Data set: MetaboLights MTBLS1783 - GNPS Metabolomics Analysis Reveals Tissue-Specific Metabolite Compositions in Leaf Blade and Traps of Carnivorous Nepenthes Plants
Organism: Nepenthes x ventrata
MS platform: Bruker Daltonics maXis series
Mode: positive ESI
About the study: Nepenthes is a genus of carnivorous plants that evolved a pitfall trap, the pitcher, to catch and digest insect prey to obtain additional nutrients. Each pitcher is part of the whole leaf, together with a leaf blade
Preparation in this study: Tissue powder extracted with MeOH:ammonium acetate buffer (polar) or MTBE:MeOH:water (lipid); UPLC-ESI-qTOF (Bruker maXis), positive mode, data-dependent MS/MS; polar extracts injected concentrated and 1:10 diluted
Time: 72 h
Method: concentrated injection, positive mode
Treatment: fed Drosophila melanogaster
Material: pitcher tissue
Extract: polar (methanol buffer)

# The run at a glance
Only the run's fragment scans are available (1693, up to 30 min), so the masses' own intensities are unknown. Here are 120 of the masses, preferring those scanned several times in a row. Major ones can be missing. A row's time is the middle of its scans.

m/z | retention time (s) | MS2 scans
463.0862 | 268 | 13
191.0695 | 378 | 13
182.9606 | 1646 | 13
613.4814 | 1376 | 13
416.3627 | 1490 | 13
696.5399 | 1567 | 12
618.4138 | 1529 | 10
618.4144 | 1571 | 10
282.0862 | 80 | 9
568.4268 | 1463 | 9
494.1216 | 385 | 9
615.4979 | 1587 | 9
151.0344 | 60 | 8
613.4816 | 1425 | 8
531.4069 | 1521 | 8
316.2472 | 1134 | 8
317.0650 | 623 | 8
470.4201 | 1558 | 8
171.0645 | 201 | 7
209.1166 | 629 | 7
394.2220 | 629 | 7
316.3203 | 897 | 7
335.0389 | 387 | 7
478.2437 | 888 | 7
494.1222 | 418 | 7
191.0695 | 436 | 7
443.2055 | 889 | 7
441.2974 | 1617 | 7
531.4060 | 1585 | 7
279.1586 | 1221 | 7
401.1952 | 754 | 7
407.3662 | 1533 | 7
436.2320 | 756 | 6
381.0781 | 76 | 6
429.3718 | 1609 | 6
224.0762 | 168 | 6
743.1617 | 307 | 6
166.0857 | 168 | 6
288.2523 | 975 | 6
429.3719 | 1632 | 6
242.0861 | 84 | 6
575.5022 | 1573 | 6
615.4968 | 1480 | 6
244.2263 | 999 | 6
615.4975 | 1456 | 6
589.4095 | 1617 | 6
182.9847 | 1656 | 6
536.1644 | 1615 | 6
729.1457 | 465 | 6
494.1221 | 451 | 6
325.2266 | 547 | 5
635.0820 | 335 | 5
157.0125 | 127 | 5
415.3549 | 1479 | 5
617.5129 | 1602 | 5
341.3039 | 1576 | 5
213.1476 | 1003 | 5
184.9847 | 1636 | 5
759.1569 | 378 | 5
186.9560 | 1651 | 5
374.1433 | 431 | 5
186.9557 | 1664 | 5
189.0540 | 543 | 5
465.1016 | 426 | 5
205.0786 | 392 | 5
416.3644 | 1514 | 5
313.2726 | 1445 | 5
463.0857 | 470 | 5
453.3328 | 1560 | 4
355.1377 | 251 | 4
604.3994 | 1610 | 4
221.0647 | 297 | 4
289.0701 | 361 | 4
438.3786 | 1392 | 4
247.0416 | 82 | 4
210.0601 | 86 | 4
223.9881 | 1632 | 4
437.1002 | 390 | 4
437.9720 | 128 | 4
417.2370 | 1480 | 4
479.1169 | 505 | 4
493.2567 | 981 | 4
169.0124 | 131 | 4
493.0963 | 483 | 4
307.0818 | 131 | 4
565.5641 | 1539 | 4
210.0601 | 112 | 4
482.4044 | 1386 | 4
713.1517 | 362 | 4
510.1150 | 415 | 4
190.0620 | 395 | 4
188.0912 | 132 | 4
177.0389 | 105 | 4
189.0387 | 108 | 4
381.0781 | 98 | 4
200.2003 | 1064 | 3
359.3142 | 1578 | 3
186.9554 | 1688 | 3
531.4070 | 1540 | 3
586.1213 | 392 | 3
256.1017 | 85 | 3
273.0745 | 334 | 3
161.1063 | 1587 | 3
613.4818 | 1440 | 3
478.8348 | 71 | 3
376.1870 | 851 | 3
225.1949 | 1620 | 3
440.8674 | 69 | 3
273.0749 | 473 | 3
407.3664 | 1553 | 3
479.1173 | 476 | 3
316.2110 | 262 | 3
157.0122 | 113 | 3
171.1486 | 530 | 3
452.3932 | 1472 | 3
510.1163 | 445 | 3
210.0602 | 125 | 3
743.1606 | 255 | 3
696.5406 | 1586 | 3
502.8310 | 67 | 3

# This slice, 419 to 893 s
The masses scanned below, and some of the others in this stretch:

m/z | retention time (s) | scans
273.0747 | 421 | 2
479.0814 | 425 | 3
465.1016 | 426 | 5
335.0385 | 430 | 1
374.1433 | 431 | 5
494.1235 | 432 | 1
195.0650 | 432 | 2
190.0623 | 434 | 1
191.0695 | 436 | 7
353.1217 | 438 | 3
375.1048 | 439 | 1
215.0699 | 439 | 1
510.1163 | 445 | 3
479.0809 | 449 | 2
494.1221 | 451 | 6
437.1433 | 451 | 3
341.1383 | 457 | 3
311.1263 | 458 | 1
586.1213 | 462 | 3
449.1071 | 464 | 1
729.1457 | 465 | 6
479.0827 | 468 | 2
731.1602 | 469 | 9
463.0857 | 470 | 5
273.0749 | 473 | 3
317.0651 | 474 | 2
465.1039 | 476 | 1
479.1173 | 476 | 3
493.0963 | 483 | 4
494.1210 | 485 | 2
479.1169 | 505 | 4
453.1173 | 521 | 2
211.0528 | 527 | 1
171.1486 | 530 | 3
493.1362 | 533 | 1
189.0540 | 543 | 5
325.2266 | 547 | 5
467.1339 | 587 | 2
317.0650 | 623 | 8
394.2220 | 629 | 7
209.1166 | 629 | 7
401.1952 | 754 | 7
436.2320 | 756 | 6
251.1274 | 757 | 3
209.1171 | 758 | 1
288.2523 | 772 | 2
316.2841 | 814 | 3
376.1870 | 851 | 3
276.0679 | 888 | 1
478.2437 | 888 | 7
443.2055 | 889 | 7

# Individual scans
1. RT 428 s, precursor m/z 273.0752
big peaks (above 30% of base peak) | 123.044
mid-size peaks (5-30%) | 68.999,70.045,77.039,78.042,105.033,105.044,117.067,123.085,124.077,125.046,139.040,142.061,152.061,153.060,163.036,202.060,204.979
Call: Ion formula probably C15H13O5+. (p = 0.75).
Peaks: 123.044 C7H7O2+ loss of C8H6O3; 105.033 C7H5O+ loss of C8H8O4; 77.039 C6H5+ loss of C9H8O5

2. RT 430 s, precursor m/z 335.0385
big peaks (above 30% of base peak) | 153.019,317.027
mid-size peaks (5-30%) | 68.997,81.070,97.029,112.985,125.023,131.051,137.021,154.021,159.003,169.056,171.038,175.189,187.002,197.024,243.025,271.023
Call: The ion is C15H11O9+. A better scan would help confirm this.

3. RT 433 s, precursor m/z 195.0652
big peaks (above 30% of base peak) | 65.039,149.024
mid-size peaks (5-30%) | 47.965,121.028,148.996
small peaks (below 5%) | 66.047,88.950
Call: Neutral losses: C2H6O to 149.024. Fragments with one fitting formula: 65.039 C5H5+.

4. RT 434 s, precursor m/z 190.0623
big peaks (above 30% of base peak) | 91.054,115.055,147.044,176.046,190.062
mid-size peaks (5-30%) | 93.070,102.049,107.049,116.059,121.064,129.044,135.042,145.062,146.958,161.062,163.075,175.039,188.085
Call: Fragments with one fitting formula: 129.044 C8H5N2+, 107.049 C7H7O+, 93.070 C7H9+, 91.054 C7H7+. Often a marker: 91.054 (benzyl or tropylium); isomers are possible. Ranked ion formulas (unconfirmed): C7H13NO3P+ 0.30.

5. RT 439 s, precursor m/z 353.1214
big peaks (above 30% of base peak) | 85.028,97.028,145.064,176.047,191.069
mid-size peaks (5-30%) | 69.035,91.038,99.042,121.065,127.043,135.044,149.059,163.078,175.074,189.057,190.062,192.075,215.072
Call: Ion C17H21O8+, likely [M+H]+ of C17H20O8; structure open. (p = 0.79).
Peaks: 191.069 C11H11O3+ loss of C6H10O5; 190.062 C11H10O3+•; 176.047 C10H8O3+•; 175.074 C11H11O2+ loss of C6H10O6; 149.059 C9H9O2+; 145.064 C10H9O+; 135.044 C8H7O2+; 121.065 C8H9O+; 97.028 C5H5O2+; 91.038 C3H7O3+; 85.028 C4H5O2+

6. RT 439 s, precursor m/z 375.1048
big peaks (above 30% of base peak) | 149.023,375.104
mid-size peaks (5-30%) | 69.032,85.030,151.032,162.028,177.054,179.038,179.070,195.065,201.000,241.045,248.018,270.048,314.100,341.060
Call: Comes out with scan 5, and the two masses fit one molecule, C17H20O8, as [M+H]+ there and [M+Na]+ here. So this ion is probably C17H20NaO8+.
Peaks: 375.104 precursor; 201.000 C5H6NaO7+ loss of C12H14O; 195.065 C10H11O4+ loss of C7H9NaO4; 179.070 C10H11O3+ loss of C7H9NaO5; 177.054 C10H9O3+ loss of C7H11NaO5; 149.023 C8H5O3+; 69.032 C2H6NaO+

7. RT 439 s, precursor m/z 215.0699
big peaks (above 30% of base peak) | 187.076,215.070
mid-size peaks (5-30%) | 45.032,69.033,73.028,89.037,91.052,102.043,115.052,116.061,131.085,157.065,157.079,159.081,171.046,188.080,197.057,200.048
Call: Ion formula probably C13H11O3+. (p = 0.82).
Peaks: 215.070 precursor; 187.076 C12H11O2+ loss of CO; 159.081 C11H11O+ loss of C2O2; 131.085 C10H11+ loss of C3O3; 116.061 C9H8+•; 73.028 C3H5O2+ loss of C10H6O; 69.033 C4H5O+ loss of C9H6O2

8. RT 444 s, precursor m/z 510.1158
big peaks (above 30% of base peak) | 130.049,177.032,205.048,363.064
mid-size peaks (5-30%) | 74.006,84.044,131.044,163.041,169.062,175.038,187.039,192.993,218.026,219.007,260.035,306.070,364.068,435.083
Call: Neutral losses: C2H5NO2 to 435.083. Fragments with one fitting formula: 84.044 C4H6NO+. Often a marker: 84.044 (glutamate or glutamine fragment); isomers are possible.

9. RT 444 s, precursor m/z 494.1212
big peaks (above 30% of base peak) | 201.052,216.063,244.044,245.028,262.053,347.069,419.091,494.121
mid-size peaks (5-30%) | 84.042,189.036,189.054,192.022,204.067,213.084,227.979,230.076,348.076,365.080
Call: Ion C21H24N3O9S+, likely [M+H]+ of C21H23N3O9S; structure open. (p = 0.74). Likely class: Carboxylic acids and derivatives.
Peaks: 494.121 precursor; 419.091 C19H19N2O7S+ loss of C2H5NO2; 365.080 C16H17N2O6S+ loss of C5H7NO3; 348.076 C16H16N2O5S+•; 347.069 C16H15N2O5S+ loss of C5H9NO4; 262.053 C13H12NO3S+; 245.028 C9H9O8+; 244.044 C9H10NO7+; 230.076 C8H12N3O5+; 216.063 C4H14N3O5S+; 204.067 C14H8N2+•; 201.052 C10H7N3O2+•; 192.022 C8H6N3OS+; 189.054 C11H9O3+
Possible structures for C21H23N3O9S [M+H]+ (probability): CC1=C(SCC(NC(=O)CCC(N)C(=O)O)C(=O)NCC(=O)O)C(=O)c2c(O)cccc2C1=O, p=0.50; something else, p=0.50

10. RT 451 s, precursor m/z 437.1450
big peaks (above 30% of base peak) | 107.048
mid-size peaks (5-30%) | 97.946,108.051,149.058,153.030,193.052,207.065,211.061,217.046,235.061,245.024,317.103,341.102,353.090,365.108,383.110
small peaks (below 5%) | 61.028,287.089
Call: Ion C21H25O10+, likely [M+H]+ of C21H24O10; structure open. A better scan would help confirm this. (p = 0.78).
Peaks: 383.110 C21H19O7+ loss of 3 H2O; 341.102 C19H17O6+; 287.089 C16H15O5+ loss of C5H10O5; 207.065 C11H11O4+; 107.048 C7H7O+; 61.028 C2H5O2+
Possible structures for C21H24O10 [M+H]+ (probability): Phloridzin, O=C(CCc1ccc(O)cc1)c1c(O)cc(O)cc1OC1OC(CO)C(O)C(O)C1O, p=0.10; O=C(CCc1ccc(O)cc1)c1c(O)cc(O)cc1OC1OC(O)C(O)C(CO)C1O, p=0.06; Nothofagin, O=C(CCc1ccc(O)cc1)c1c(O)cc(O)c(C2OC(CO)C(O)C(O)C2O)c1O, p=0.06; something else, p=0.78

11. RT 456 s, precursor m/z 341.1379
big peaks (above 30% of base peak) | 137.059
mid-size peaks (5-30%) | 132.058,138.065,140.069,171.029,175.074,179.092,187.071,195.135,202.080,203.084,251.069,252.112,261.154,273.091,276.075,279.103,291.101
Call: Ion formula probably C20H21O5+. (p = 0.75).
Peaks: 291.101 C19H15O3+; 273.091 C19H13O2+; 251.069 C16H11O3+ loss of C4H10O2; 203.084 C16H11+ loss of C4H10O5; 175.074 C11H11O2+ loss of C9H10O3; 137.059 C8H9O2+

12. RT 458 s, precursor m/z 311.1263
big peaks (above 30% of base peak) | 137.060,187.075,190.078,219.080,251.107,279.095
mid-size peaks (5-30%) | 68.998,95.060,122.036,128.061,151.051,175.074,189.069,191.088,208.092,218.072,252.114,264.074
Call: Ion C19H19O4+, likely [M+H]+ of C19H18O4; structure open. (p = 0.79).
Peaks: 219.080 C16H11O+ loss of C3H8O3; 218.072 C16H10O+•; 189.069 C15H9+ loss of C4H10O4; 187.075 C12H11O2+ loss of C7H8O2; 137.060 C8H9O2+ loss of C11H10O2; 128.061 C10H8+•; 122.036 C7H6O2+•; 68.998 C3HO2+
Possible structures for C19H18O4 [M+H]+ (probability): COc1ccc2c(c1)C(=Cc1ccc(O)c(OC)c1)C(=O)CC2, p=0.05; COc1ccc2c(c1)CCC(=Cc1ccc(O)c(OC)c1)C2=O, p=0.04; COc1ccc2c(c1)CCC(=O)C2=Cc1ccc(O)c(OC)c1, p=0.04; COc1ccc2c(c1)CCC(=Cc1ccc(OC)c(O)c1)C2=O, p=0.03; COc1ccc2c(c1)C(=Cc1ccc(OC)c(O)c1)C(=O)CC2, p=0.03; something else, p=0.81

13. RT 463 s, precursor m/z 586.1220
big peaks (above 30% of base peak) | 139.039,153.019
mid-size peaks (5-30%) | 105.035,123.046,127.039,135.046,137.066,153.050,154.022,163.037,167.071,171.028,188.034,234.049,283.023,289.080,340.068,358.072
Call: Ion formula probably C24H28NO14S+. A better scan would help confirm this. (p = 0.78).
Peaks: 358.072 C18H16NO5S+; 340.068 C11H18NO9S+; 289.080 C11H15NO8+•; 188.034 C10H6NO3+; 171.028 C7H7O5+; 153.019 C7H5O4+; 139.039 C7H7O3+; 135.046 C5H11O2S+; 127.039 C6H7O3+; 123.046 C4H11O2S+

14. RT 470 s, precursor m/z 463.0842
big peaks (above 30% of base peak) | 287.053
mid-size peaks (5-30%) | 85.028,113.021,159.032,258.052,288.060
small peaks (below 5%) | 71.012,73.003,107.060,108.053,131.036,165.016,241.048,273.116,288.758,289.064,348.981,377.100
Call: Ion C21H19O12+, likely [M+H]+ of C21H18O12; structure open. A better scan would help confirm this. (p = 0.83).
Peaks: 287.053 C15H11O6+ loss of C6H8O6; 85.028 C4H5O2+
Possible structures for C21H18O12 [M+H]+ (probability): Scutellarein-7-glucuronide, O=C(O)C1OC(Oc2cc3oc(-c4ccc(O)cc4)cc(=O)c3c(O)c2O)C(O)C(O)C1O, p=0.23; something else, p=0.77

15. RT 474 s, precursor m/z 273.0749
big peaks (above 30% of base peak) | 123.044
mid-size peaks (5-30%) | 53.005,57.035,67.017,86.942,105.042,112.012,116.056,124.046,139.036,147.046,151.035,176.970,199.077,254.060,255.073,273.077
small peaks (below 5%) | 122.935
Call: The ion is C15H13O5+. Some main peaks are unassigned, so the spectrum may be mixed.

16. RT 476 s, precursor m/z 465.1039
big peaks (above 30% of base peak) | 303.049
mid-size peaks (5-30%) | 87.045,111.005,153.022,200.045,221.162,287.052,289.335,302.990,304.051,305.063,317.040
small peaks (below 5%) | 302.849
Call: The ion is C21H21O12+. A better scan would help confirm this. (p = 0.94).
Peaks: 303.049 C15H11O7+ loss of C6H10O5

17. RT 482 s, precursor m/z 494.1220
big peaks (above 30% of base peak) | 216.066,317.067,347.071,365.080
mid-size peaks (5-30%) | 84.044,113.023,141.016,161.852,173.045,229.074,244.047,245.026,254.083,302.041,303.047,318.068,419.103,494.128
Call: Ion C21H24N3O9S+, likely [M+H]+ of C21H23N3O9S; structure open. A better scan would help confirm this. (p = 0.72).
Peaks: 419.103 C20H21NO7S+•; 365.080 C16H17N2O6S+ loss of C5H7NO3; 347.071 C19H13N3O2S+•; 317.067 C13H17O7S+ loss of C8H7N3O2; 302.041 C13H8N3O6+ loss of C8H16O3S; 245.026 C13H9O3S+; 173.045 C7H9O5+; 141.016 C4H3N3O3+•; 113.023 C5H5O3+; 84.044 C4H6NO+
Possible structures for C21H23N3O9S [M+H]+ (probability): CC1=C(SCC(NC(=O)CCC(N)C(=O)O)C(=O)NCC(=O)O)C(=O)c2c(O)cccc2C1=O, p=0.11; something else, p=0.89

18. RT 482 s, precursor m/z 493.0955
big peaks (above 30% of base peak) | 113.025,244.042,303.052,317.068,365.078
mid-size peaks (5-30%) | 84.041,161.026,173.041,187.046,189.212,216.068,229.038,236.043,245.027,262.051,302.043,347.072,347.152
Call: The ion is C22H21O13+. A better scan would help confirm this.

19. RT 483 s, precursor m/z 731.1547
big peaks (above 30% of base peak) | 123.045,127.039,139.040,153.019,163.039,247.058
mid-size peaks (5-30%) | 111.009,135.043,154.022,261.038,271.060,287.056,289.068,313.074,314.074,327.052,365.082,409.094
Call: Ion formula probably C35H32NaO16+. (p = 0.61).
Peaks: 365.082 C15H18NaO9+; 327.052 C8H16NaO12+; 314.074 C15H15NaO6+•; 313.074 C8H18NaO11+; 289.068 C13H14NaO6+; 271.060 C15H11O5+; 261.038 C13H9O6+; 247.058 C11H12NaO5+; 163.039 C9H7O3+; 135.043 C8H7O2+; 127.039 C6H7O3+; 123.045 C7H7O2+

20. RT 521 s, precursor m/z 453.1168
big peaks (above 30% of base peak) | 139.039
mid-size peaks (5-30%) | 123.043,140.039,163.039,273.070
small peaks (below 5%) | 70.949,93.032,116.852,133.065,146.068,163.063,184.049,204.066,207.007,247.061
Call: Ion C24H21O9+, likely [M+H]+ of C24H20O9; structure open. (p = 0.86). Likely class: Flavonoids.
Peaks: 247.061 C13H11O5+; 163.039 C9H7O3+; 139.039 C7H7O3+; 133.065 C9H9O+; 123.043 C7H7O2+
Possible structures for C24H20O9 [M+H]+ (probability): O=C(C=Cc1ccc(O)c(O)c1)OC1Cc2c(O)cc(O)cc2OC1c1ccc(O)c(O)c1, p=0.51; Cinchonain-Ib, O=C1CC(c2ccc(O)c(O)c2)c2c(cc(O)c3c2OC(c2ccc(O)c(O)c2)C(O)C3)O1, p=0.03; something else, p=0.46

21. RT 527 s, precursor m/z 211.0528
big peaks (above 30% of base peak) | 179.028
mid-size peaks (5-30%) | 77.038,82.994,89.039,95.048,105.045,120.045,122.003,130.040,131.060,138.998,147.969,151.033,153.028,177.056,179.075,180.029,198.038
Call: The ion is C9H11N2O2S+. A better scan would help confirm this.

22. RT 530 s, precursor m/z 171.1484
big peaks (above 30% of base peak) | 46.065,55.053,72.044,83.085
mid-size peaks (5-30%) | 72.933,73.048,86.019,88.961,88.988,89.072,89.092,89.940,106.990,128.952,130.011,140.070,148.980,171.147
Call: Likely 3-Cyclohexyl-1,1-dimethylurea, CN(C)C(=O)NC1CCCCC1 (C9H18N2O, [M+H]+). (p = 0.86). Likely class: Organic carbonic acids and derivatives. A better scan would help confirm this.
Peaks: 171.147 precursor; 83.085 C6H11+ loss of C3H8N2O; 72.044 C3H6NO+ loss of C6H13N; 55.053 C4H7+ loss of C5H12N2O; 46.065 C2H8N+ loss of C7H11NO
Possible structures for C9H18N2O [M+H]+ (probability): 3-Cyclohexyl-1,1-dimethylurea, CN(C)C(=O)NC1CCCCC1, p=0.86; something else, p=0.14

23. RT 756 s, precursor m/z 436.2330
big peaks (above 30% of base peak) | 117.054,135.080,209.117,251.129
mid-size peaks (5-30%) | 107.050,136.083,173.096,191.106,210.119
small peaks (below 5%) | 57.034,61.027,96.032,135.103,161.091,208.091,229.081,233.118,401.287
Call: Ion C23H34NO7+, likely [M+NH4]+ of C23H30O7; structure open. (p = 0.97). Likely class: Benzene and substituted derivatives.
Peaks: 209.117 C12H17O3+; 191.106 C12H15O2+; 173.096 C12H13O+; 135.080 C9H11O+; 117.054 C5H9O3+; 107.050 C7H7O+
Possible structures for C23H30O7 [M+NH4]+ (probability): CC(=O)OCC(O)COc1ccc(C(C)(C)c2ccc(OCC(O)CO)cc2)cc1 (in silico), p=0.20; CC(=O)OC(CO)COc1ccc(C(C)(C)c2ccc(OCC(O)CO)cc2)cc1 (in silico), p=0.04; something else, p=0.76

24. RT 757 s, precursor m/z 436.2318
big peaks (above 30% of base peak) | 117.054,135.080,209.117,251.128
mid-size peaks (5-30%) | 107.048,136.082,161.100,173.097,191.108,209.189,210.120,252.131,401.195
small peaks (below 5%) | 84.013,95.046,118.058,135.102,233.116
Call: Ion C23H34NO7+, likely [M+NH4]+ of C23H30O7; structure open. (p = 0.96). Likely class: Benzene and substituted derivatives.
Peaks: 401.195 C23H29O6+ loss of H2O + NH3; 251.128 C14H19O4+ loss of C9H15NO3; 233.116 C14H17O3+; 209.189 C14H25O+; 209.117 C12H17O3+; 135.102 C6H15O3+; 135.080 C9H11O+; 117.054 C5H9O3+; 107.048 C7H7O+
Possible structures for C23H30O7 [M+NH4]+ (probability): CC(=O)OCC(O)COc1ccc(C(C)(C)c2ccc(OCC(O)CO)cc2)cc1 (in silico), p=0.20; CC(=O)OC(CO)COc1ccc(C(C)(C)c2ccc(OCC(O)CO)cc2)cc1 (in silico), p=0.04; something else, p=0.76

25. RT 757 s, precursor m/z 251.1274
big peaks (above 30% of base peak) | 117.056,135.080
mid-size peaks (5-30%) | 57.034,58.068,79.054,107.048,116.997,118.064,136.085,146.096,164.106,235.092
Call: Fragments with one fitting formula: 146.096 C10H12N+, 135.080 C9H11O+, 79.054 C6H7+, 57.034 C3H5O+.

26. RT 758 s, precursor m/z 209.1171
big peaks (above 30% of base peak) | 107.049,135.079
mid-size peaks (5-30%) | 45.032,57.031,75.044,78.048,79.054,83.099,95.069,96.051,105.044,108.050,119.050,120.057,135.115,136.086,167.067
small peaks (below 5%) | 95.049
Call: Ion formula probably C12H17O3+. The call may need more than this one scan. (p = 0.75).
Peaks: 135.079 C9H11O+ loss of C3H6O2; 107.049 C7H7O+ loss of C5H10O2; 95.049 C6H7O+ loss of C6H10O2; 79.054 C6H7+ loss of C6H10O3; 75.044 C3H7O2+ loss of C9H10O; 45.032 C2H5O+ loss of C10H12O2

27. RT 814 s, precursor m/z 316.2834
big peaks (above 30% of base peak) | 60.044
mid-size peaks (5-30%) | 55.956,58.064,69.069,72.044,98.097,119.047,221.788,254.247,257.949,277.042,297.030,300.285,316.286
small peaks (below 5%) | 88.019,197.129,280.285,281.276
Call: The ion is C18H38NO3+. (p = 0.96).
Peaks: 316.286 precursor; 254.247 C16H32NO+ loss of C2H6O2; 98.097 C6H12N+; 72.044 C3H6NO+; 69.069 C5H9+; 60.044 C2H6NO+

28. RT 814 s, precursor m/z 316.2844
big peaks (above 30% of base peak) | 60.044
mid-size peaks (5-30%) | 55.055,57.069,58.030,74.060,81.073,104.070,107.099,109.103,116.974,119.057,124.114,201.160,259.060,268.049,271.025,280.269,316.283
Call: The ion is C18H38NO3+. (p = 0.93).
Peaks: 316.283 precursor; 104.070 C4H10NO2+; 74.060 C3H8NO+; 60.044 C2H6NO+; 57.069 C4H9+; 55.055 C4H7+

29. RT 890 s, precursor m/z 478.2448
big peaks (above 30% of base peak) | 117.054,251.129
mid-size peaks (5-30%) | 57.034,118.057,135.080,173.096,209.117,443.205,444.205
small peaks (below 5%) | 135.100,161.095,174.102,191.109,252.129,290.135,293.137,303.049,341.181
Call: The ion is C25H36NO8+. (p = 0.99). Likely class: Benzene and substituted derivatives.
Peaks: 443.205 C25H31O7+ loss of H2O + NH3; 293.137 C16H21O5+ loss of C9H15NO3; 251.129 C17H17NO+•; 209.117 C12H17O3+; 173.096 C12H13O+; 161.095 C11H13O+; 135.080 C9H11O+; 117.054 C5H9O3+

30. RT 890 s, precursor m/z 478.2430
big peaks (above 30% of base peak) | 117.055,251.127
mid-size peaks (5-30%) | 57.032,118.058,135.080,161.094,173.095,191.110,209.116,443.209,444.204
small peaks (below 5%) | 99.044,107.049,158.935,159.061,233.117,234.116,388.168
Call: Ion C25H36NO8+, likely [M+NH4]+ of C25H32O8; structure open. (p = 0.95).
Peaks: 251.127 C14H19O4+; 233.117 C14H17O3+; 209.116 C12H17O3+; 173.095 C12H13O+; 135.080 C9H11O+; 117.055 C5H9O3+; 107.049 C7H7O+
Possible structures for C25H32O8 [M+NH4]+ (probability): CC(=O)OCC(O)COc1ccc(C(C)(C)c2ccc(OCC(O)COC(C)=O)cc2)cc1, p=0.48; CC(=O)OCC(O)COc1ccc(C(C)(C)c2ccc(OCC(CO)OC(C)=O)cc2)cc1, p=0.11; something else, p=0.41

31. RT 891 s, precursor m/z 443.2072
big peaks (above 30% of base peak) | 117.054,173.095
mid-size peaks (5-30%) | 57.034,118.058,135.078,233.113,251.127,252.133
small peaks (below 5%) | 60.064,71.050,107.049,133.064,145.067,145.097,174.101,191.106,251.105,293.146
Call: Comes out with scan 30, and together they fit one molecule, C25H32O8, as [M+NH4]+ there and [M+H-H2O]+ here. So this ion is probably C25H31O7+.
Peaks: 251.127 C14H19O4+ loss of C11H12O3; 173.095 C12H13O+; 117.054 C5H9O3+; 107.049 C7H7O+; 57.034 C3H5O+
Possible structures (probability): CC(=O)OCC(COc1ccc(C(C)(C)c2ccc(OCC3CO3)cc2)cc1)OC(C)=O as [M+H]+, p=0.20; CC(=O)OCC(O)COc1ccc(C(C)(C)c2ccc(OCC(O)COC(C)=O)cc2)cc1 as [M+H-H2O]+, p=0.11; CC(=O)OCC(O)COc1ccc(C(C)(C)c2ccc(OCC(CO)OC(C)=O)cc2)cc1 as [M+H-H2O]+, p=0.08; something else, p=0.61

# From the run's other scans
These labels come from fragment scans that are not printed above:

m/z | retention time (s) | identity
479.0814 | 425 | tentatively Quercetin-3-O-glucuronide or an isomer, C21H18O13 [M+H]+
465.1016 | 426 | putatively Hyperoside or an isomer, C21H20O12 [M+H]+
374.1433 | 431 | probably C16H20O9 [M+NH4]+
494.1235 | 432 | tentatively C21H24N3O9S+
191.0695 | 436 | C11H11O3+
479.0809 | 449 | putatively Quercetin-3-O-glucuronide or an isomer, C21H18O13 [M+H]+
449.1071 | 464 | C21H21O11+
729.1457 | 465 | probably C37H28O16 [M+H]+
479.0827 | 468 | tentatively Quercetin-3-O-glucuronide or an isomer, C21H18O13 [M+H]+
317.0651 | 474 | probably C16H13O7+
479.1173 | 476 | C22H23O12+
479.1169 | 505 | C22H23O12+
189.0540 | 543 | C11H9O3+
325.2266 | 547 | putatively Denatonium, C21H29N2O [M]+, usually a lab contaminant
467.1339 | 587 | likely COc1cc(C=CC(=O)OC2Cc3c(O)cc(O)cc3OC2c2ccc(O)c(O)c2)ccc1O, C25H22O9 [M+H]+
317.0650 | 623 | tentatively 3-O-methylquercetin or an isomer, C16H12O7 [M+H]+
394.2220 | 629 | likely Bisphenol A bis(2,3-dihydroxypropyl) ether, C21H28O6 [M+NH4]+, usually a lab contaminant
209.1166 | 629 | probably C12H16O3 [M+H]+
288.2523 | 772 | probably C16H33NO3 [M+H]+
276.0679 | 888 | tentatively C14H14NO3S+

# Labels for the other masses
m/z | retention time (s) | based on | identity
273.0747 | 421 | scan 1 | tentatively C15H13O5+
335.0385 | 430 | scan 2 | probably C15H11O9+
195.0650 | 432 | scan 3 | no label
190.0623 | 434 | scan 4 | no label
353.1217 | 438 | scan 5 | probably C17H20O8 [M+H]+
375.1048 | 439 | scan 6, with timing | probably [M+Na]+ of the molecule that gives 353.1217 (C17H20O8)
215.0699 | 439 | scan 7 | tentatively C13H11O3+
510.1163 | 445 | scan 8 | no label
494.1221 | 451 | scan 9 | probably C21H23N3O9S [M+H]+
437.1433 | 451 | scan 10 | probably C21H24O10 [M+H]+
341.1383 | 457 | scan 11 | tentatively C20H21O5+
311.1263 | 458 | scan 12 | probably C19H18O4 [M+H]+
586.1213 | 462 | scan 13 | tentatively C24H28NO14S+
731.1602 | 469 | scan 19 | tentatively C35H32NaO16+
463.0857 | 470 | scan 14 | probably C21H18O12 [M+H]+
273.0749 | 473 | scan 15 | probably C15H13O5+ (the spectrum may be mixed)
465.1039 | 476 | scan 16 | probably C21H21O12+
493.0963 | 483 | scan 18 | probably C22H21O13+
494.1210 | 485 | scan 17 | probably C21H23N3O9S [M+H]+
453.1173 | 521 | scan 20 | probably C24H20O9 [M+H]+
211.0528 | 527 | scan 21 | probably C9H11N2O2S+
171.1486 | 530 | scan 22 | likely 3-Cyclohexyl-1,1-dimethylurea, C9H18N2O [M+H]+
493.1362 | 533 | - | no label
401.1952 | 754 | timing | probably [M+H-H2O]+ of the molecule that gives 436.2320 (C23H30O7)
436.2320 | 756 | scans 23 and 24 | probably C23H30O7 [M+NH4]+
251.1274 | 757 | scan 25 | no label
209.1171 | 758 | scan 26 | tentatively C12H17O3+
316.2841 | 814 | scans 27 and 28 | C18H38NO3+
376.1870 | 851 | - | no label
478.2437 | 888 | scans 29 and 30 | probably C25H32O8 [M+NH4]+
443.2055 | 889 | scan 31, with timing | probably [M+H-H2O]+ of the molecule that gives 478.2437 (C25H32O8)

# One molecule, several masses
- At 438 s, 2 masses probably come from one molecule, C17H20O8: 353.1217 [M+H]+ and 375.1048 [M+Na]+.
- At 756 s, 2 masses probably come from one molecule, C23H30O7: 436.2320 [M+NH4]+ and 401.1952 [M+H-H2O]+.
- At 888 s, 2 masses probably come from one molecule, C25H32O8: 478.2437 [M+NH4]+ and 443.2055 [M+H-H2O]+.